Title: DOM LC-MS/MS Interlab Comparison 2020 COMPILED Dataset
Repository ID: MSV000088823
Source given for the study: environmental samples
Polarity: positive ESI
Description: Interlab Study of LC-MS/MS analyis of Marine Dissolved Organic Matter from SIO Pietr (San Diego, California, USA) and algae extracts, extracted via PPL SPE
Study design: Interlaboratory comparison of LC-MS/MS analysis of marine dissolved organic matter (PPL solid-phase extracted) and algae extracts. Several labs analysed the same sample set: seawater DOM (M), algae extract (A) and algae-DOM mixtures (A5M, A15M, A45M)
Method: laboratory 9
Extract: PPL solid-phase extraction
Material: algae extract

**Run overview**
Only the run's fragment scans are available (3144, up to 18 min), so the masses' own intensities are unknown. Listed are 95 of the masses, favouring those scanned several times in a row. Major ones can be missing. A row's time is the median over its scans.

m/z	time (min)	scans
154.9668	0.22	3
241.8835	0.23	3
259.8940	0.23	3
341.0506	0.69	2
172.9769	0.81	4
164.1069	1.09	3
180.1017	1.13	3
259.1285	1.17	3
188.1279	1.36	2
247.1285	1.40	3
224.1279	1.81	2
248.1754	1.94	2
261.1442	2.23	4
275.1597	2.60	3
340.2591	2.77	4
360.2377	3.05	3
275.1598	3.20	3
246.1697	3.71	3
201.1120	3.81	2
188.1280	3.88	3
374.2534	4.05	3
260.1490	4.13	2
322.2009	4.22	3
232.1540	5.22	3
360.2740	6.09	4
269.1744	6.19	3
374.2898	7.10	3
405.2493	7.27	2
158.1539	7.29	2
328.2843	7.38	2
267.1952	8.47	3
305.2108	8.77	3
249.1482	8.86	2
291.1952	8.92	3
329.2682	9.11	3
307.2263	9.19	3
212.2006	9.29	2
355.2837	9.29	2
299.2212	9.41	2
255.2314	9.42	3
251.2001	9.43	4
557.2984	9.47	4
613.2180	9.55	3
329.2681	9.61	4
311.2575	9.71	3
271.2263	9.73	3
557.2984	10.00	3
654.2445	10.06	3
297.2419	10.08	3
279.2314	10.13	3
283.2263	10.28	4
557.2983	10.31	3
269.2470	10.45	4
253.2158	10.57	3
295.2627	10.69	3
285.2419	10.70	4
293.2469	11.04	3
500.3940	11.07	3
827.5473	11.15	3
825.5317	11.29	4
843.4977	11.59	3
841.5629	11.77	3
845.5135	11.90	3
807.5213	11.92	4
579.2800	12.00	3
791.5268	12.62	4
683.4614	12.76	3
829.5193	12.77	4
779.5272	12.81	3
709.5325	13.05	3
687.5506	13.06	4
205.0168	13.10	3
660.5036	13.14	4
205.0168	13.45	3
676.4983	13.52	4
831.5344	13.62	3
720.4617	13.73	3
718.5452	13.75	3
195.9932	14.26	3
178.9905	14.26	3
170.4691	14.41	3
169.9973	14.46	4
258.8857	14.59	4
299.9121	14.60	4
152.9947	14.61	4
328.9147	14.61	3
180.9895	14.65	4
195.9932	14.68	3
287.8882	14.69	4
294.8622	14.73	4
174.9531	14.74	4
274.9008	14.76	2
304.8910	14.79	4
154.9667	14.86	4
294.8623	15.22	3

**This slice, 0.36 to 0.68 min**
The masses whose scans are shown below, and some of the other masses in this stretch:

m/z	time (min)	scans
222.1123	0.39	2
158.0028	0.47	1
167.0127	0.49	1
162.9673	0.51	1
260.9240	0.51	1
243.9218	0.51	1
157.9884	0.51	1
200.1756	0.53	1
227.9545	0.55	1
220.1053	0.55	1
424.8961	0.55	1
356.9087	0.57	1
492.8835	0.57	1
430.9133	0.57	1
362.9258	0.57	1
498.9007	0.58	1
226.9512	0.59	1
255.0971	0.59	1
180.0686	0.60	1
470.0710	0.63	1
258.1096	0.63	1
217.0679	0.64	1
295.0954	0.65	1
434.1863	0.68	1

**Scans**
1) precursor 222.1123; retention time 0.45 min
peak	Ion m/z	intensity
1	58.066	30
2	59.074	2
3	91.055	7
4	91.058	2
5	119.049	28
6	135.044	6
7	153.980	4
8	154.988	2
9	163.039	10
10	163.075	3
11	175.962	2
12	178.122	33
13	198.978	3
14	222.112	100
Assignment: Ion formula C12H16NO3+; adduct and structure open. (p = 1.00).
Candidates for C12H16NO3 [M]+, with the chance of each:
  C[N+](C)(C)CC(=O)c1ccc(C(=O)O)cc1 (in silico) (9%)
  C[N+](C)(C)C(C(=O)O)C(=O)c1ccccc1 (in silico) (7%)
  not listed (84%)

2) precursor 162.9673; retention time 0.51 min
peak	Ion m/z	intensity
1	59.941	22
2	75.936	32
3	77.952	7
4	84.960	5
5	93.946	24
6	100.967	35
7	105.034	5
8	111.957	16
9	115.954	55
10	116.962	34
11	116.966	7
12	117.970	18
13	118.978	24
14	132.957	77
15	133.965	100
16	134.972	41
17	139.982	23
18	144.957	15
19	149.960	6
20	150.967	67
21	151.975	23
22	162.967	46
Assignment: Reads as inorganic or metal-containing ion. (p = 0.80)

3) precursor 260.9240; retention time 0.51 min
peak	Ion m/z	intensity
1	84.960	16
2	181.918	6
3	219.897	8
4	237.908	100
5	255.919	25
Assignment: Reads as inorganic or metal-containing ion. (p = 0.80)

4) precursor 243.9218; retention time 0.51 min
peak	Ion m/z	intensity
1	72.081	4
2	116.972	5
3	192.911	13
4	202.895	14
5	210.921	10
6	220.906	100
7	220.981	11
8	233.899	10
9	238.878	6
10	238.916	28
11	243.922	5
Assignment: Reads as inorganic or metal-containing ion. (p = 0.80)

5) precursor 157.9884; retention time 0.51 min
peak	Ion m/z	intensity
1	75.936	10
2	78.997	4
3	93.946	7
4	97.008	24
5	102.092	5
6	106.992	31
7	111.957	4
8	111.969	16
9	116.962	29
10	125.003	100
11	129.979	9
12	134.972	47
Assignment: Reads as inorganic or metal-containing ion. (p = 0.80)

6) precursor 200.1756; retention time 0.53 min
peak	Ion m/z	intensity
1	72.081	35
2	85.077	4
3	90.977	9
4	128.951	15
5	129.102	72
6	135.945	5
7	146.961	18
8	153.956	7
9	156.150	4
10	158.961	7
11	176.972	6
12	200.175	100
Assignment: Ion formula C10H22N3O+; adduct and structure open. This scan alone may not settle the call. (p = 0.95)

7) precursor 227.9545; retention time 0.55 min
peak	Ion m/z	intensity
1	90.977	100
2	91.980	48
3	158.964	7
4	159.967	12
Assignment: Reads as inorganic or metal-containing ion. (p = 0.80)

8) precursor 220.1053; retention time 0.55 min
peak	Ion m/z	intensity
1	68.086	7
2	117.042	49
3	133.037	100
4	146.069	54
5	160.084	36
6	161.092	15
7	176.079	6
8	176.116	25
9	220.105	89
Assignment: Fragment formulas: 176.116 C8H15N3Na+, 176.079 C7H11N3NaO+, 160.084 C7H11N3Na+, 146.069 C6H9N3Na+, 133.037 C5H6N2NaO+, 117.042 C5H6N2Na+. Likely formula C9H15N3O2 ([M+Na]+, ion C9H15N3NaO2+). (p = 0.99). Class: Carboxylic acids and derivatives.
Candidates for C9H15N3O2 [M+Na]+, with the chance of each:
  Hercynine, C[N+](C)(C)C(Cc1cnc[nH]1)C(=O)[O-] (35%)
  2-[ethyl(methyl)amino]-3-(1H-imidazol-5-yl)propanoic acid, CCN(C)C(Cc1cnc[nH]1)C(=O)O (10%)
  not listed (55%)

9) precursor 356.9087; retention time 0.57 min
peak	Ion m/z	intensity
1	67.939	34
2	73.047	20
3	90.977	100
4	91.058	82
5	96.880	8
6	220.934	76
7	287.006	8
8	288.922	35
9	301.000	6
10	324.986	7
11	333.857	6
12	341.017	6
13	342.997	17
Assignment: Reads as inorganic or metal-containing ion. This scan alone may not settle the call. (p = 0.78)

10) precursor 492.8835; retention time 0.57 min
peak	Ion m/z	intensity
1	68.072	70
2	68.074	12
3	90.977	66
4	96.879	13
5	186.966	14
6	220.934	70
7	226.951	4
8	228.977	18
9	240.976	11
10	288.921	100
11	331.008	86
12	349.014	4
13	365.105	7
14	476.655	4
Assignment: Reads as inorganic or metal-containing ion. (p = 0.65)

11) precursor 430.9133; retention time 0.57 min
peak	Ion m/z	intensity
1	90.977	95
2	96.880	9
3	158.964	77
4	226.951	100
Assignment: Reads as salt cluster ion. (p = 0.84)

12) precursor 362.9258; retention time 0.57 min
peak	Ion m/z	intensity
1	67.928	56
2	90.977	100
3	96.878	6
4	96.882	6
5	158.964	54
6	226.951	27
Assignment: Reads as salt cluster ion. (p = 0.80)

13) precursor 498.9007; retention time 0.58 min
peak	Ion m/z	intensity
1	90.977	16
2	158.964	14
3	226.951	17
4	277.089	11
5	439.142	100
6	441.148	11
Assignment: Reads as salt cluster ion. This scan alone may not settle the call. (p = 0.78)

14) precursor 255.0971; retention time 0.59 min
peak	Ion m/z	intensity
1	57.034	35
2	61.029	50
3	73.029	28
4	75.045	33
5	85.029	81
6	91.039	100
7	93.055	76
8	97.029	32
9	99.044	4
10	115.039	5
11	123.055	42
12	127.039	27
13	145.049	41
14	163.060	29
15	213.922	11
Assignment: Assigned ions: 93.055 C3H9O3+, 91.039 C3H7O3+, 85.029 C4H5O2+. Ion formula C11H15N2O5+; adduct and structure open. (p = 0.98).
Candidates for C11H15N2O5 [M]+, with the chance of each:
  Nicotinamide riboside, NC(=O)c1ccc[n+](C2OC(CO)C(O)C2O)c1 (10%)
  not listed (90%)

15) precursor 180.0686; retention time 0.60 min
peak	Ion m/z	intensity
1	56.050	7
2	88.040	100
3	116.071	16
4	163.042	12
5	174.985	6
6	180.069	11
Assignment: Assigned ions: 116.071 C5H10NO2+, 88.040 C3H6NO2+. Likely formula C6H13NO3S ([M+H]+, ion C6H14NO3S+). (p = 0.98) Class: Carboxylic acids and derivatives.

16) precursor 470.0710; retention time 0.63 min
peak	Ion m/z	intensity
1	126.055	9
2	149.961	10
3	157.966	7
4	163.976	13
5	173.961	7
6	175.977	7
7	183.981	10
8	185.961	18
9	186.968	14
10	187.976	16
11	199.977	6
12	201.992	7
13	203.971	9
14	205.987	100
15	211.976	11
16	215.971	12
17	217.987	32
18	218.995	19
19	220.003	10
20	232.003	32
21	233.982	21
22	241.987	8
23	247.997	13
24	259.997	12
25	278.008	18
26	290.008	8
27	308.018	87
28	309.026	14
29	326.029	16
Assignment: Losses from the precursor: C6H10O5 to 308.018. Low-mass fragments fit 126.055 C6H8NO2+.

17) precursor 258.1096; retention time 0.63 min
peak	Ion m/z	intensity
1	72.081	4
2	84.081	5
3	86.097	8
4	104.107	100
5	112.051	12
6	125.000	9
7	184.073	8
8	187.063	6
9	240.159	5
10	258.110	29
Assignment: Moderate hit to Glycero-3-phosphocholine, C[N+](C)(C)CCOP(=O)(O)OCC(O)CO; C8H21NO6P as [M]+. The formula is firmer than the structure.

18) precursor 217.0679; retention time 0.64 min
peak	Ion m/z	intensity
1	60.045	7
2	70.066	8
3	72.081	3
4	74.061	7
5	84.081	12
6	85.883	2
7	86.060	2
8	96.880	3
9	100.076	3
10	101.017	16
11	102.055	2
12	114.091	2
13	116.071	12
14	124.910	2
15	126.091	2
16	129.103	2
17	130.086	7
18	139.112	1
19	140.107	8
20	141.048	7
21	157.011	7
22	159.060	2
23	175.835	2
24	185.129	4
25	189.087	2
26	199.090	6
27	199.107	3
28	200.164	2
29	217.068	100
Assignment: Not annotated.

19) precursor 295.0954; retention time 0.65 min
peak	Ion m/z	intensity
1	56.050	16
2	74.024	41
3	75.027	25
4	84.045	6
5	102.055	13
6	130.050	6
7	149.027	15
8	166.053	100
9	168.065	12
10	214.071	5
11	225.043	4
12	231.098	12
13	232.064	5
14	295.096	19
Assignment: Losses from the precursor: C5H7NO3 to 166.053. Fragments: 166.053 C5H12NO3S+, 75.027 C3H7S+, 74.024 C2H4NO2+, 56.050 C3H6N+. [M+H]+ of C10H18N2O6S; best candidate, uncertain: gamma-Glutamyl-methionine sulfoxide, C[S+]([O-])CCC(NC(=O)CCC(N)C(=O)O)C(=O)O. (p = 0.55). Class: Carboxylic acids and derivatives.
Candidates for C10H18N2O6S [M+H]+, with the chance of each:
  gamma-Glutamyl-methionine sulfoxide, C[S+]([O-])CCC(NC(=O)CCC(N)C(=O)O)C(=O)O (55%)
  C[S+]([O-])CCC(NC(=O)C(N)CCC(=O)O)C(=O)O (4%)
  not listed (41%)

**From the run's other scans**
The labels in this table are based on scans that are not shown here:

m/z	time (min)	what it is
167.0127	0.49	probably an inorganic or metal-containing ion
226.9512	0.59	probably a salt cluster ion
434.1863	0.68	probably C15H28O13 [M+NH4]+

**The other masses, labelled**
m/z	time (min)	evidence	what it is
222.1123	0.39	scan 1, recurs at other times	C12H16NO3+ (perhaps background, or a peak's tail)
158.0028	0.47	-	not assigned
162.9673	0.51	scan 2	probably an inorganic or metal-containing ion
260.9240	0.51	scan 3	probably an inorganic or metal-containing ion
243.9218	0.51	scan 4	probably an inorganic or metal-containing ion
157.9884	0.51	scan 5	probably an inorganic or metal-containing ion
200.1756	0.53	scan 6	probably C10H22N3O+
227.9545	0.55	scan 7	probably an inorganic or metal-containing ion
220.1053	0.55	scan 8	probably C9H15N3O2 [M+Na]+
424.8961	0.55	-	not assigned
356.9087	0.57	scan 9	probably an inorganic or metal-containing ion
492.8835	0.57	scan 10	probably an inorganic or metal-containing ion
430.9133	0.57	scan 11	probably a salt cluster ion
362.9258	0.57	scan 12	probably a salt cluster ion
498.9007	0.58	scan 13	probably a salt cluster ion
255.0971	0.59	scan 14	C11H15N2O5+
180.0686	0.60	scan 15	probably C6H13NO3S [M+H]+
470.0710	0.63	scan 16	not assigned
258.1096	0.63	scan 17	tentatively Glycero-3-phosphocholine or an isomer, C8H21NO6P [M]+
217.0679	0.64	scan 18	not assigned
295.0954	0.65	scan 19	tentatively gamma-Glutamyl-methionine sulfoxide, C10H18N2O6S [M+H]+